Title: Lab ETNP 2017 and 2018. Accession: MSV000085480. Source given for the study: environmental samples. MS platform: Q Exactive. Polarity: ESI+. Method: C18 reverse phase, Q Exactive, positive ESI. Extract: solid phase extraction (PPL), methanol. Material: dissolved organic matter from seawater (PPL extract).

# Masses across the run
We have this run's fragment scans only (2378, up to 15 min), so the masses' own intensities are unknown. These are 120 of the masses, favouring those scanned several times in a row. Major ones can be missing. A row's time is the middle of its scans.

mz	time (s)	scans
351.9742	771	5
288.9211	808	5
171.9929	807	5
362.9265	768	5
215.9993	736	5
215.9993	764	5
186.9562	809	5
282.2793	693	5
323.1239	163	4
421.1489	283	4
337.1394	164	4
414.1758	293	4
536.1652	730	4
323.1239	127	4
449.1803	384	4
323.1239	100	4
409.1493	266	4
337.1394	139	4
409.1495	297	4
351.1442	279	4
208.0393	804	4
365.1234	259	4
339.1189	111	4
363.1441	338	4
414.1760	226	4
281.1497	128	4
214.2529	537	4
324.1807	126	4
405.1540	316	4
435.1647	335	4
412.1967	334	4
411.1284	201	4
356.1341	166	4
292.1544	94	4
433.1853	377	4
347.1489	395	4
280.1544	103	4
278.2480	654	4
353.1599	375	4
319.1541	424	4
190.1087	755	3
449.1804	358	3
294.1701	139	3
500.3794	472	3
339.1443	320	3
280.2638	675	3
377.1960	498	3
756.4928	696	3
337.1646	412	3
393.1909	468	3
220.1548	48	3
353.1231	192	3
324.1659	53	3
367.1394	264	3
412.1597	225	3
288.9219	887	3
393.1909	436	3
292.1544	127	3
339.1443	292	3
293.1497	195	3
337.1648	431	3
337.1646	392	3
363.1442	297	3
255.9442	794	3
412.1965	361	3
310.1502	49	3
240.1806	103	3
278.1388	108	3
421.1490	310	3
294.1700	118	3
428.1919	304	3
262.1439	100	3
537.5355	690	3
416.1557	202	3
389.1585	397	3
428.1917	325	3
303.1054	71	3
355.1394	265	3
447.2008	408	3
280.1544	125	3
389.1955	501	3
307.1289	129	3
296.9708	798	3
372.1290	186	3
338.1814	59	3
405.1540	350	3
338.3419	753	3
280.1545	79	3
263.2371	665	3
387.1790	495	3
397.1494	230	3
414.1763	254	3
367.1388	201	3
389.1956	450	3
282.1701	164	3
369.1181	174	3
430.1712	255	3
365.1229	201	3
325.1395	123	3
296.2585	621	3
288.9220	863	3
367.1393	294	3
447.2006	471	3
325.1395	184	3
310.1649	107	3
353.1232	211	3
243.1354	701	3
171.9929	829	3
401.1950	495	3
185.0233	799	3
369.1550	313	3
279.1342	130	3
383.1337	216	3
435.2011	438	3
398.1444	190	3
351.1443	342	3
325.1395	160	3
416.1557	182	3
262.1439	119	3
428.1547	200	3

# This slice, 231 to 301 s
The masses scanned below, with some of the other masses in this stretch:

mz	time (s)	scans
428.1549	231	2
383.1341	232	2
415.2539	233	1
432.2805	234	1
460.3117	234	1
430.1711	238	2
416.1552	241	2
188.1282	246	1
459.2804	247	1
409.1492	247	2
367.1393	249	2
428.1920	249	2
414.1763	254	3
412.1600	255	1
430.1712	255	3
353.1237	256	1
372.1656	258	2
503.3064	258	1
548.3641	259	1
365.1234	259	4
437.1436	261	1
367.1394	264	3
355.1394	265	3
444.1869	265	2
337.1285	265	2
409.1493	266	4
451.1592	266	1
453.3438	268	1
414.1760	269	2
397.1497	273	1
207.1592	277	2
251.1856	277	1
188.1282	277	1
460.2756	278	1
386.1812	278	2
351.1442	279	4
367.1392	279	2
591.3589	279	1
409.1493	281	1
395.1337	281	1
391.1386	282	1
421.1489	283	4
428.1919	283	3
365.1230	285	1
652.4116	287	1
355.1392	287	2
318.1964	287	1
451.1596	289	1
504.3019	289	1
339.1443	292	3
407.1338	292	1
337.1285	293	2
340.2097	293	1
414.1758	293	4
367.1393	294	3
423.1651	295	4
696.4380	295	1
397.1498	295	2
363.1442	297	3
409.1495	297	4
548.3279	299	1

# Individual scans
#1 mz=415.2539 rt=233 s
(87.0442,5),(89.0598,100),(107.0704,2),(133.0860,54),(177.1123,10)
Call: Tentative: Nonaethylene glycol (C18H38O10, [M+H]+), OCCOCCOCCOCCOCCOCCOCCOCCOCCO, or a close isomer.
Peak formulas, by exact mass: m/z 87.0442 C4H7O2+ | m/z 89.0598 C4H9O2+ | m/z 107.0704 C4H11O3+ | m/z 133.0860 C6H13O3+ | m/z 177.1123 C8H17O4+

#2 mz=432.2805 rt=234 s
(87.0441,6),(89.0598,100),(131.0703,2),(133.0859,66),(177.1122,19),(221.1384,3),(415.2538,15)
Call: Comes out with scan 1, and together they fit one molecule, C18H38O10, as [M+H]+ there and [M+NH4]+ here. [M+NH4]+ of C18H38O10, probably Nonaethylene glycol, OCCOCCOCCOCCOCCOCCOCCOCCOCCO. (p = 0.88).
Possible structures for C18H38O10 [M+NH4]+ (probability): 88% Nonaethylene glycol, OCCOCCOCCOCCOCCOCCOCCOCCOCCO | 12% other
Peak formulas, by exact mass: m/z 87.0441 C4H7O2+ | m/z 89.0598 C4H9O2+ (piece *CCOCCO) | m/z 133.0859 C6H13O3+ (piece *CCOCCOCCO) | m/z 177.1122 C8H17O4+ (piece *CCOCCOCCOCCO) | m/z 415.2538 C18H39O10+ loss of NH3

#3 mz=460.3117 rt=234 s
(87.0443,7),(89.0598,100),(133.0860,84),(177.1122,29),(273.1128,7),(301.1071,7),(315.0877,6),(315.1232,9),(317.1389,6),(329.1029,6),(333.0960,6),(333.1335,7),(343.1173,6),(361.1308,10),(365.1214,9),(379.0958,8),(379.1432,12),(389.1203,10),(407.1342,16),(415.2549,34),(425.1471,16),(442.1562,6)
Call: Likely formula C20H42O10 ([M+NH4]+, ion C20H46NO10+). (p = 0.93).
Peak formulas, by exact mass: m/z 87.0443 C4H7O2+ | m/z 89.0598 C4H9O2+ | m/z 133.0860 C6H13O3+ | m/z 177.1122 C8H17O4+ | m/z 415.2549 C18H39O10+ loss of C2H7N

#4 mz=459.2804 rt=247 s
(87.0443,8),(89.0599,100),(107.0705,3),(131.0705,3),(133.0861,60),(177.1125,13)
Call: C20H42O11, seen as [M+H]+; assigned to decaethylene glycol, OCCOCCOCCOCCOCCOCCOCCOCCOCCOCCO. (p = 0.92).
Possible structures for C20H42O11 [M+H]+ (probability): 92% decaethylene glycol, OCCOCCOCCOCCOCCOCCOCCOCCOCCOCCO | 8% other
Peak formulas, by exact mass: m/z 87.0443 C4H7O2+ | m/z 89.0599 C4H9O2+ (piece *CCOCCO) | m/z 133.0861 C6H13O3+ (piece *CCOCCOCCO) | m/z 177.1125 C8H17O4+ (piece *CCOCCOCCOCCO)

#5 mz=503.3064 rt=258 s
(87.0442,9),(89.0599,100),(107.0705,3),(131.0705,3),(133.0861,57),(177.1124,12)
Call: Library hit: undecaethylene glycol; C22H46O12; [M+H]+; OCCOCCOCCOCCOCCOCCOCCOCCOCCOCCOCCO.
Peak formulas, by exact mass: m/z 87.0442 C4H7O2+ | m/z 89.0599 C4H9O2+ (piece *CCOCCO) | m/z 107.0705 C4H11O3+ (piece *OCCOCCO) | m/z 131.0705 C6H11O3+ | m/z 133.0861 C6H13O3+ (piece *CCOCCOCCO) | m/z 177.1124 C8H17O4+ (piece *CCOCCOCCOCCO)

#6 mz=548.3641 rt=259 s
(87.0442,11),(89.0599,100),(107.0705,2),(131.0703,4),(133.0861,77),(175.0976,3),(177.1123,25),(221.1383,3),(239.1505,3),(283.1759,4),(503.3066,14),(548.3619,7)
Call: Likely formula C24H50O12 ([M+NH4]+, ion C24H54NO12+). (p = 0.94).
Possible structures for C24H50O12 [M+NH4]+ (probability): 13% CCOCCOCCOCCOCCOCCOCCOCCOCCOCCOCCOCCO (in silico) | 87% other
Peak formulas, by exact mass: m/z 87.0442 C4H7O2+ | m/z 89.0599 C4H9O2+ | m/z 133.0861 C6H13O3+ | m/z 177.1123 C8H17O4+ | m/z 283.1759 C12H27O7+ | m/z 503.3066 C22H47O12+ loss of C2H7N | m/z 548.3619 C24H54NO12+ precursor

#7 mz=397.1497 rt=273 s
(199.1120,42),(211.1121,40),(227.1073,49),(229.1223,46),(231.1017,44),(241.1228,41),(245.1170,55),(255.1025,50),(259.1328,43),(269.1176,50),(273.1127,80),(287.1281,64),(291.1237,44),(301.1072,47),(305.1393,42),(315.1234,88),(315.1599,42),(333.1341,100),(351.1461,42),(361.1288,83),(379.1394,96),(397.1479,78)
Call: Ion formula C19H25O9+; adduct and structure open. (p = 1.00).
Peak formulas, by exact mass: m/z 199.1120 C14H15O+ loss of C5H10O8 | m/z 211.1121 C15H15O+ loss of C4H10O8 | m/z 227.1073 C15H15O2+ loss of C4H10O7 | m/z 229.1223 C15H17O2+ loss of C4H8O7 | m/z 231.1017 C14H15O3+ loss of C5H10O6 | m/z 241.1228 C16H17O2+ loss of C3H8O7 | m/z 245.1170 C15H17O3+ loss of C4H8O6 | m/z 255.1025 C16H15O3+ | m/z 259.1328 C16H19O3+ loss of C3H6O6 | m/z 269.1176 C17H17O3+ | m/z 273.1127 C16H17O4+ loss of C3H8O5 | m/z 287.1281 C17H19O4+ loss of C2H6O5 | m/z 291.1237 C16H19O5+ loss of C3H6O4 | m/z 301.1072 C17H17O5+ | m/z 305.1393 C17H21O5+ loss of C2H4O4 | m/z 315.1234 C18H19O5+ | m/z 333.1341 C18H21O6+ loss of CH2O2 + H2O | m/z 361.1288 C19H21O7+ loss of 2 H2O | m/z 379.1394 C19H23O8+ loss of H2O | m/z 397.1479 C19H25O9+ precursor

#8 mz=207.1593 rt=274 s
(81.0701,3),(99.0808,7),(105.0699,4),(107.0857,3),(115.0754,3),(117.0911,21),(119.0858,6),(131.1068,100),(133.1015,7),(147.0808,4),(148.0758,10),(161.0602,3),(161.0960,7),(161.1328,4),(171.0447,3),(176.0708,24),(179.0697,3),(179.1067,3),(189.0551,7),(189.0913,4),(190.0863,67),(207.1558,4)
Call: Likely formula C10H22O4 ([M+H]+, ion C10H23O4+). (p = 0.98).
Peak formulas, by exact mass: m/z 99.0808 C6H11O+ | m/z 117.0911 C6H13O2+ loss of C4H10O2 | m/z 119.0858 C9H11+ | m/z 131.1068 C7H15O2+ loss of C3H8O2

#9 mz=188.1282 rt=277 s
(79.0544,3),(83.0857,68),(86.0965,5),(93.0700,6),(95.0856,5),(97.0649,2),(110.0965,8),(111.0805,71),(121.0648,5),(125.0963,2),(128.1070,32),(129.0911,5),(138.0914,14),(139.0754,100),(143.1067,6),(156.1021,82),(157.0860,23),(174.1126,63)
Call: Likely formula C9H17NO3 ([M+H]+, ion C9H18NO3+). (p = 0.93). Likely class: Fatty Acyls.
Possible structures for C9H17NO3 [M+H]+ (probability): 33% methyl 8-amino-8-oxooctanoate, COC(=O)CCCCCCC(N)=O | 4% 9-amino-9-oxononanoic acid, NC(=O)CCCCCCCC(=O)O | 63% other
Peak formulas, by exact mass: m/z 83.0857 C6H11+ loss of C3H7NO3 | m/z 86.0965 C5H12N+ loss of C4H6O3 | m/z 93.0700 C7H9+ | m/z 95.0856 C7H11+ loss of C2H7NO3 | m/z 110.0965 C7H12N+ loss of C2H6O3 | m/z 111.0805 C7H11O+ loss of C2H7NO2 | m/z 121.0648 C8H9O+ | m/z 128.1070 C7H14NO+ loss of C2H4O2 | m/z 129.0911 C7H13O2+ loss of C2H5NO | m/z 138.0914 C8H12NO+ | m/z 139.0754 C8H11O2+ | m/z 143.1067 C8H15O2+ loss of CH3NO | m/z 156.1021 C8H14NO2+ loss of CH4O | m/z 157.0860 C8H13O3+ loss of CH5N | m/z 174.1126 C8H16NO3+ loss of CH2

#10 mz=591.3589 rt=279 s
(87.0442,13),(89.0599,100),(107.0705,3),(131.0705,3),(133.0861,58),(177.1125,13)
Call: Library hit: HO-PEG13-OH; C26H54O14; [M+H]+; C(COCCOCCOCCOCCOCCO)OCCOCCOCCOCCOCCOCCOCCO.
Peak formulas, by exact mass: m/z 87.0442 C4H7O2+ | m/z 89.0599 C4H9O2+ (piece *CCOCCO) | m/z 131.0705 C6H11O3+ | m/z 133.0861 C6H13O3+ (piece *CCOCCOCCO) | m/z 177.1125 C8H17O4+ (piece *CCOCCOCCOCCO)

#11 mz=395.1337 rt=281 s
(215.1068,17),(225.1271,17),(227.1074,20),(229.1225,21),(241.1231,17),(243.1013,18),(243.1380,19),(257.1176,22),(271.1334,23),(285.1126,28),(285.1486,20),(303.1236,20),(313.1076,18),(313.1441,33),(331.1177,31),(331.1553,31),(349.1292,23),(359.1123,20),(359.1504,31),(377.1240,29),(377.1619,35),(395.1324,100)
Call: Likely formula C19H22O9 ([M+H]+, ion C19H23O9+). (p = 0.93).
Peak formulas, by exact mass: m/z 215.1068 C14H15O2+ loss of C5H8O7 | m/z 225.1271 C16H17O+ loss of C3H6O8 | m/z 227.1074 C15H15O2+ loss of C4H8O7 | m/z 229.1225 C15H17O2+ loss of C4H6O7 | m/z 241.1231 C16H17O2+ loss of C3H6O7 | m/z 243.1013 C15H15O3+ loss of C4H8O6 | m/z 243.1380 C16H19O2+ loss of C3H4O7 | m/z 257.1176 C16H17O3+ loss of C3H6O6 | m/z 271.1334 C17H19O3+ loss of C2H4O6 | m/z 285.1126 C17H17O4+ loss of C2H6O5 | m/z 303.1236 C17H19O5+ loss of C2H4O4 | m/z 313.1076 C18H17O5+ | m/z 331.1177 C18H19O6+ loss of CH2O2 + H2O | m/z 349.1292 C18H21O7+ loss of CH2O2 | m/z 359.1123 C19H19O7+ loss of 2 H2O | m/z 377.1240 C19H21O8+ loss of H2O | m/z 395.1324 C19H23O9+ precursor

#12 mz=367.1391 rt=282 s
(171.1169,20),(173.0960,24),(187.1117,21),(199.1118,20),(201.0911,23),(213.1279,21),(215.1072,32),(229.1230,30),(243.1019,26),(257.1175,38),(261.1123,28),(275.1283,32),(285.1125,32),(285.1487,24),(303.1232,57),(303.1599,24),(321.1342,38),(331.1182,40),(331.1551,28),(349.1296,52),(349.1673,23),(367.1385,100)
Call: Likely formula C18H22O8 ([M+H]+, ion C18H23O8+). (p = 0.89).
Peak formulas, by exact mass: m/z 171.1169 C13H15+ loss of C5H8O8 | m/z 173.0960 C12H13O+ loss of C6H10O7 | m/z 187.1117 C13H15O+ loss of C5H8O7 | m/z 199.1118 C14H15O+ loss of C4H8O7 | m/z 201.0911 C13H13O2+ loss of C5H10O6 | m/z 213.1279 C15H17O+ loss of C3H6O7 | m/z 215.1072 C14H15O2+ loss of C4H8O6 | m/z 229.1230 C15H17O2+ loss of C3H6O6 | m/z 243.1019 C15H15O3+ loss of C3H8O5 | m/z 257.1175 C16H17O3+ loss of C2H6O5 | m/z 261.1123 C15H17O4+ loss of C3H6O4 | m/z 275.1283 C16H19O4+ loss of C2H4O4 | m/z 285.1125 C17H17O4+ | m/z 303.1232 C17H19O5+ loss of CH2O2 + H2O | m/z 321.1342 C17H21O6+ loss of CH2O2 | m/z 331.1182 C18H19O6+ loss of 2 H2O | m/z 367.1385 C18H23O8+ precursor

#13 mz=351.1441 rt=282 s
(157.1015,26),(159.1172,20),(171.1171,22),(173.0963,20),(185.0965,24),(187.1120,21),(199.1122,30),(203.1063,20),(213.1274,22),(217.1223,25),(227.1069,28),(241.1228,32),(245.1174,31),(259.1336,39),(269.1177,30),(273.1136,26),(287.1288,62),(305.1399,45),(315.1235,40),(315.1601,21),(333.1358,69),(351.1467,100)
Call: Neutral losses: 2 H2O to 315.1235, CH2O2 + H2O to 287.1288. By mass alone: 171.1171 C13H15+, 159.1172 C12H15+, 157.1015 C12H13+.

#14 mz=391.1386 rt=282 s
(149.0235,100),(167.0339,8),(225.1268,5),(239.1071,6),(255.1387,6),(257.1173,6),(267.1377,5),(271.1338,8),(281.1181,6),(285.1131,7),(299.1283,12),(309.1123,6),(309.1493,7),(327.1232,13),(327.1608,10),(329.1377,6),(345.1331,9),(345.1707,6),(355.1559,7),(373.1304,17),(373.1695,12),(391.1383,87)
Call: Best ion formula, uncertain: C20H23O8+. This ion alone may not settle the call. (p = 0.85).
Peak formulas, by exact mass: m/z 149.0235 C8H5O3+ | m/z 167.0339 C8H7O4+ | m/z 225.1268 C16H17O+ loss of C4H6O7 | m/z 239.1071 C16H15O2+ loss of C4H8O6 | m/z 255.1387 C17H19O2+ loss of C3H4O6 | m/z 257.1173 C16H17O3+ loss of C4H6O5 | m/z 267.1377 C18H19O2+ loss of C2H4O6 | m/z 271.1338 C17H19O3+ loss of C3H4O5 | m/z 281.1181 C18H17O3+ loss of C2H6O5 | m/z 285.1131 C17H17O4+ loss of C3H6O4 | m/z 299.1283 C18H19O4+ loss of C2H4O4 | m/z 309.1123 C19H17O4+ | m/z 327.1232 C19H19O5+ loss of CH2O2 + H2O | m/z 329.1377 C19H21O5+ loss of CH2O3 | m/z 345.1331 C19H21O6+ loss of CH2O2 | m/z 391.1383 C20H23O8+ precursor

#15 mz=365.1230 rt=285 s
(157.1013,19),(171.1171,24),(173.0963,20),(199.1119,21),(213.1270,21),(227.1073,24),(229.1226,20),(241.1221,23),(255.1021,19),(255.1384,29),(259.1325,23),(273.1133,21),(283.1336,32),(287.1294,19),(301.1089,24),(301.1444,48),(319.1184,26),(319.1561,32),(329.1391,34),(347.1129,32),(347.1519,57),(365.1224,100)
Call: Best ion formula, uncertain: C18H21O8+. A better scan would help confirm this. (p = 0.71).
Peak formulas, by exact mass: m/z 157.1013 C12H13+ | m/z 171.1171 C13H15+ loss of C5H6O8 | m/z 173.0963 C12H13O+ loss of C6H8O7 | m/z 199.1119 C14H15O+ loss of C4H6O7 | m/z 213.1270 C15H17O+ loss of C3H4O7 | m/z 227.1073 C15H15O2+ loss of C3H6O6 | m/z 229.1226 C15H17O2+ loss of C3H4O6 | m/z 241.1221 C16H17O2+ loss of C2H4O6 | m/z 255.1021 C16H15O3+ loss of C2H6O5 | m/z 259.1325 C16H19O3+ loss of C2H2O5 | m/z 319.1184 C17H19O6+ loss of CH2O2 | m/z 347.1129 C18H19O7+ loss of H2O | m/z 365.1224 C18H21O8+ precursor

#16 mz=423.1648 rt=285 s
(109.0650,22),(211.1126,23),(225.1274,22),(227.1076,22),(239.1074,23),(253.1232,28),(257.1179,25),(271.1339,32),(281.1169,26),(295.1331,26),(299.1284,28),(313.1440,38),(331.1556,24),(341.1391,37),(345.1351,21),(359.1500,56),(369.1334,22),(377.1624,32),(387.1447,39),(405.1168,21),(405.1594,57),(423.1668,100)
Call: Likely formula C21H26O9 ([M+H]+, ion C21H27O9+). (p = 0.94).
Peak formulas, by exact mass: m/z 109.0650 C7H9O+ | m/z 211.1126 C15H15O+ | m/z 225.1274 C16H17O+ loss of C5H10O8 | m/z 227.1076 C15H15O2+ loss of C6H12O7 | m/z 239.1074 C16H15O2+ loss of C5H12O7 | m/z 253.1232 C17H17O2+ loss of C4H10O7 | m/z 257.1179 C16H17O3+ loss of C5H10O6 | m/z 271.1339 C17H19O3+ loss of C4H8O6 | m/z 281.1169 C18H17O3+ | m/z 295.1331 C19H19O3+ | m/z 299.1284 C18H19O4+ loss of C3H8O5 | m/z 313.1440 C19H21O4+ loss of C2H6O5 | m/z 341.1391 C20H21O5+ | m/z 359.1500 C20H23O6+ loss of CH2O2 + H2O | m/z 369.1334 C21H21O6+ loss of 3 H2O | m/z 387.1447 C21H23O7+ loss of 2 H2O | m/z 423.1668 C21H27O9+ precursor

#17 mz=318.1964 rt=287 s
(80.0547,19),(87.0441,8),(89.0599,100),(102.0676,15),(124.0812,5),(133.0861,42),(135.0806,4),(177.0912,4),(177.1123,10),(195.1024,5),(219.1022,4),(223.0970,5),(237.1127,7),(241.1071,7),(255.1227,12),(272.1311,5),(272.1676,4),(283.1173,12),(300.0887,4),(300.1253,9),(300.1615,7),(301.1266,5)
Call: By mass alone: 89.0599 C4H9O2+, 87.0441 C4H7O2+.

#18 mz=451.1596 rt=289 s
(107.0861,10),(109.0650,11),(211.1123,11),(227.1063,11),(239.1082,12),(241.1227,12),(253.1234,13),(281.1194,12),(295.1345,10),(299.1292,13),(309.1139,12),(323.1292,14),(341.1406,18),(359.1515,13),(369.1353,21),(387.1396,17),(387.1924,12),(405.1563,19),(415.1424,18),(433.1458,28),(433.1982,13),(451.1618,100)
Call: Ion formula C22H27O10+; adduct and structure open. A better scan would help confirm this.

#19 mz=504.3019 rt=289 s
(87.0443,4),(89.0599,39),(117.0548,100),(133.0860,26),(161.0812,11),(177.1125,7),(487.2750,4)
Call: [M+NH4]+ of C21H42O12, probably COC(=O)COCCOCCOCCOCCOCCOCCOCCOCCOCCO. (p = 0.79). Likely class: Carboxylic acids and derivatives.
Possible structures for C21H42O12 [M+NH4]+ (probability): 79% COC(=O)COCCOCCOCCOCCOCCOCCOCCOCCOCCO | 21% other
Peak formulas, by exact mass: m/z 87.0443 C4H7O2+ | m/z 89.0599 C4H9O2+ (piece *CCOCCO) | m/z 117.0548 C5H9O3+ | m/z 133.0860 C6H13O3+ (piece *CCOCCOCCO) | m/z 161.0812 C7H13O4+ | m/z 177.1125 C8H17O4+ (piece *CCOCCOCCOCCO)

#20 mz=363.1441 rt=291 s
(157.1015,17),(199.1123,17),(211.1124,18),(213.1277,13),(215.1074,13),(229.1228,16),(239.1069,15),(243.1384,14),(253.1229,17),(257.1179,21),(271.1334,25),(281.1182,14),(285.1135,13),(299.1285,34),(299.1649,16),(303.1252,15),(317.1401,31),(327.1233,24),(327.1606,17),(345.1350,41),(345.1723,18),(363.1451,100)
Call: Ion formula C19H23O7+; adduct and structure open. Possibly formed in the source. (p = 0.99).
Peak formulas, by exact mass: m/z 157.1015 C12H13+ | m/z 199.1123 C14H15O+ loss of C5H8O6 | m/z 211.1124 C15H15O+ loss of C4H8O6 | m/z 213.1277 C15H17O+ loss of C4H6O6 | m/z 215.1074 C14H15O2+ loss of C5H8O5 | m/z 229.1228 C15H17O2+ loss of C4H6O5 | m/z 239.1069 C16H15O2+ loss of C3H8O5 | m/z 243.1384 C16H19O2+ loss of C3H4O5 | m/z 253.1229 C17H17O2+ loss of C2H6O5 | m/z 257.1179 C16H17O3+ loss of C3H6O4 | m/z 271.1334 C17H19O3+ loss of C2H4O4 | m/z 281.1182 C18H17O3+ | m/z 299.1285 C18H19O4+ loss of CH2O2 + H2O | m/z 327.1233 C19H19O5+ loss of 2 H2O | m/z 363.1451 C19H23O7+ precursor

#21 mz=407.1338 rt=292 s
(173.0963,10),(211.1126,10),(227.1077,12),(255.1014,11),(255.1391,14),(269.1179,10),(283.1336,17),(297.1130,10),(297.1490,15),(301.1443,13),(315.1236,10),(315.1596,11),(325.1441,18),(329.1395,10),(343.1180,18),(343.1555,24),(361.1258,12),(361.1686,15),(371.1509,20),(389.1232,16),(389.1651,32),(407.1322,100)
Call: Best ion formula, uncertain: C20H23O9+. Possibly formed in the source. (p = 0.80).
Peak formulas, by exact mass: m/z 173.0963 C12H13O+ | m/z 211.1126 C15H15O+ loss of C5H8O8 | m/z 227.1077 C15H15O2+ loss of C5H8O7 | m/z 255.1014 C16H15O3+ loss of C4H8O6 | m/z 269.1179 C17H17O3+ loss of C3H6O6 | m/z 283.1336 C18H19O3+ loss of C2H4O6 | m/z 297.1130 C18H17O4+ loss of C2H6O5 | m/z 301.1443 C18H21O4+ loss of C2H2O5 | m/z 315.1236 C18H19O5+ loss of C2H4O4 | m/z 329.1395 C19H21O5+ loss of CH2O4 | m/z 343.1180 C19H19O6+ loss of CH2O2 + H2O | m/z 389.1232 C20H21O8+ loss of H2O | m/z 407.1322 C20H23O9+ precursor

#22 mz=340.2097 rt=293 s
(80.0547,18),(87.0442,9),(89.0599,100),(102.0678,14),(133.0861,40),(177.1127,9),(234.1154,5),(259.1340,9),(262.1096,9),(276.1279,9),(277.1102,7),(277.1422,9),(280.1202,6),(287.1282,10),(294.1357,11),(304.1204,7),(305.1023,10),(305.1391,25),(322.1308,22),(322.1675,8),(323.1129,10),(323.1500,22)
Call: By mass alone: 133.0861 C6H13O3+, 89.0599 C4H9O2+, 87.0442 C4H7O2+.

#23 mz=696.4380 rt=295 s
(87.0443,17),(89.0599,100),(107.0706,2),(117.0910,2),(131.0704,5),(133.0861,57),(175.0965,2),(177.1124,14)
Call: [M+NH4]+ of C30H62O16, probably HO-PEG15-OH, OCCOCCOCCOCCOCCOCCOCCOCCOCCOCCOCCOCCOCCOCCOCCO. (p = 0.89). Likely class: Organooxygen compounds.
Possible structures for C30H62O16 [M+NH4]+ (probability): 89% HO-PEG15-OH, OCCOCCOCCOCCOCCOCCOCCOCCOCCOCCOCCOCCOCCOCCOCCO | 11% other
Peak formulas, by exact mass: m/z 87.0443 C4H7O2+ | m/z 89.0599 C4H9O2+ (piece *CCOCCO) | m/z 131.0704 C6H11O3+ | m/z 133.0861 C6H13O3+ (piece *CCOCCOCCO) | m/z 177.1124 C8H17O4+ (piece *CCOCCOCCOCCO)

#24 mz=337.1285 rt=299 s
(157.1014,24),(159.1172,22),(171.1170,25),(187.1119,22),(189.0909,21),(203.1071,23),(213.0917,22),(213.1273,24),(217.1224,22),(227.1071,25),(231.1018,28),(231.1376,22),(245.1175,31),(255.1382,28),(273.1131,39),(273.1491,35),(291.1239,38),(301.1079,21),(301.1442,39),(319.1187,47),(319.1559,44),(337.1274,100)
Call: Ion formula C17H21O7+; adduct and structure open. (p = 0.98).
Peak formulas, by exact mass: m/z 157.1014 C12H13+ loss of C5H8O7 | m/z 159.1172 C12H15+ loss of C5H6O7 | m/z 171.1170 C13H15+ loss of C4H6O7 | m/z 187.1119 C13H15O+ loss of C4H6O6 | m/z 189.0909 C12H13O2+ loss of C5H8O5 | m/z 203.1071 C13H15O2+ loss of C4H6O5 | m/z 213.0917 C14H13O2+ loss of C3H8O5 | m/z 213.1273 C15H17O+ loss of C2H4O6 | m/z 217.1224 C14H17O2+ loss of C3H4O5 | m/z 227.1071 C15H15O2+ loss of C2H6O5 | m/z 231.1018 C14H15O3+ loss of C3H6O4 | m/z 231.1376 C15H19O2+ loss of C2H2O5 | m/z 245.1175 C15H17O3+ loss of C2H4O4 | m/z 273.1131 C16H17O4+ loss of CH2O2 + H2O | m/z 291.1239 C16H19O5+ loss of CH2O2 | m/z 301.1079 C17H17O5+ loss of 2 H2O | m/z 319.1187 C17H19O6+ loss of H2O | m/z 337.1274 C17H21O7+ precursor

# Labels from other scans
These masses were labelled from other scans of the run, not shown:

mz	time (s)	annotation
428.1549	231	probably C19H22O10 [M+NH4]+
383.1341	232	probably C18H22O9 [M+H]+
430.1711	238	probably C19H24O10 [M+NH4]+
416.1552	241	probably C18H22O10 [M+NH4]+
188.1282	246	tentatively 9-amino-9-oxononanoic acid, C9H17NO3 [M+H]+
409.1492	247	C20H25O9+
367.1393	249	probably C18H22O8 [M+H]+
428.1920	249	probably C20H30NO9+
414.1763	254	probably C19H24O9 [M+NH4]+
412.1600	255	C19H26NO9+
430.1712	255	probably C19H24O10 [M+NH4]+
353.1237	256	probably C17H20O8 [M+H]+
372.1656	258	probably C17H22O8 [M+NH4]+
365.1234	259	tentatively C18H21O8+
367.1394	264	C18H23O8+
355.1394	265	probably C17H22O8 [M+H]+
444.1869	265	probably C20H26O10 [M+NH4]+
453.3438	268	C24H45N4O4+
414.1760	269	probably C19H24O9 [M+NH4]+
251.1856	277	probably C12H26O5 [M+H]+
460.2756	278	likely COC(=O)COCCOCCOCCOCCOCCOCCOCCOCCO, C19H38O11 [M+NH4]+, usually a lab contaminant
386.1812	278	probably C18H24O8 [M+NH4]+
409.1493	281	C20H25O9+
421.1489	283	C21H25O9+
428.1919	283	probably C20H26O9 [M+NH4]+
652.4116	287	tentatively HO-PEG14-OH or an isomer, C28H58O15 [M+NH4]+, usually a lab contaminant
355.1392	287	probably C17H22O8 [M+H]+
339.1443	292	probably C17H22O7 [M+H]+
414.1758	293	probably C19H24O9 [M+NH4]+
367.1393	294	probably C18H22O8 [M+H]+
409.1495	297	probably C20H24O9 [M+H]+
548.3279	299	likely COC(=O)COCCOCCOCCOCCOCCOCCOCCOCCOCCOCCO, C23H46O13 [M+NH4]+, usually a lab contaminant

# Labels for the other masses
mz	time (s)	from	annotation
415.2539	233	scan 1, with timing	probably [M+H]+ of the molecule that gives 432.2805 (likely Nonaethylene glycol), usually a lab contaminant
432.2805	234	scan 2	likely Nonaethylene glycol, C18H38O10 [M+NH4]+, usually a lab contaminant
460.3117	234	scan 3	probably C20H42O10 [M+NH4]+, in a PEG-type series, so probably a contaminant
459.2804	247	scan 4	decaethylene glycol, C20H42O11 [M+H]+, usually a lab contaminant
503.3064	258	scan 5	putatively undecaethylene glycol, C22H46O12 [M+H]+, usually a lab contaminant
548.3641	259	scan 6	probably C24H50O12 [M+NH4]+, in a PEG-type series, so probably a contaminant
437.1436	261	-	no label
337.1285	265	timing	probably [M+H-H2O]+ of the molecule that gives 355.1394 (C17H22O8)
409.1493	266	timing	probably [M+H-H2O]+ of the molecule that gives 444.1869 (C20H26O10)
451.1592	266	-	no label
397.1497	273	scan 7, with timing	probably [M+H]+ of the molecule that gives 414.1760 (C19H24O9)
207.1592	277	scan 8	probably C10H22O4 [M+H]+
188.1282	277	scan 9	probably C9H17NO3 [M+H]+
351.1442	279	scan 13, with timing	probably [M+H-H2O]+ of the molecule that gives 386.1812 (C18H24O8)
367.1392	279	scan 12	probably C18H22O8 [M+H]+
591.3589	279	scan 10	putatively HO-PEG13-OH, C26H54O14 [M+H]+, usually a lab contaminant
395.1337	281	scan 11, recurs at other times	probably C19H22O9 [M+H]+ (perhaps background, or a peak's tail)
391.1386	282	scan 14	tentatively C20H23O8+
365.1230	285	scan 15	tentatively C18H21O8+
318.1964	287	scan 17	no label
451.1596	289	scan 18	probably C22H27O10+
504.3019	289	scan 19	likely COC(=O)COCCOCCOCCOCCOCCOCCOCCOCCOCCO, C21H42O12 [M+NH4]+, usually a lab contaminant
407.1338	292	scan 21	tentatively C20H23O9+
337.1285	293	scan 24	C17H21O7+
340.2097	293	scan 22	no label
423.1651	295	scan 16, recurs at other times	probably C21H26O9 [M+H]+ (perhaps background, or a peak's tail)
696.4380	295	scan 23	likely HO-PEG15-OH, C30H62O16 [M+NH4]+, usually a lab contaminant
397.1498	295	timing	probably [M+H]+ of the molecule that gives 414.1758 (C19H24O9)
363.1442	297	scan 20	C19H23O7+

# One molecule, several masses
- At 234 s, 2 masses probably come from one molecule, likely Nonaethylene glycol (C18H38O10), usually a lab contaminant: 432.2805 [M+NH4]+ and 415.2539 [M+H]+.
- At 265 s, 2 masses probably come from one molecule, C17H22O8: 355.1394 [M+H]+ and 337.1285 [M+H-H2O]+.
- At 265 s, 2 masses probably come from one molecule, C20H26O10: 444.1869 [M+NH4]+ and 409.1493 [M+H-H2O]+.
- At 269 s, 2 masses probably come from one molecule, C19H24O9: 414.1760 [M+NH4]+ and 397.1497 [M+H]+.
- At 278 s, 2 masses probably come from one molecule, C18H24O8: 386.1812 [M+NH4]+ and 351.1442 [M+H-H2O]+.
- At 293 s, 2 masses probably come from one molecule, C19H24O9: 414.1758 [M+NH4]+ and 397.1498 [M+H]+.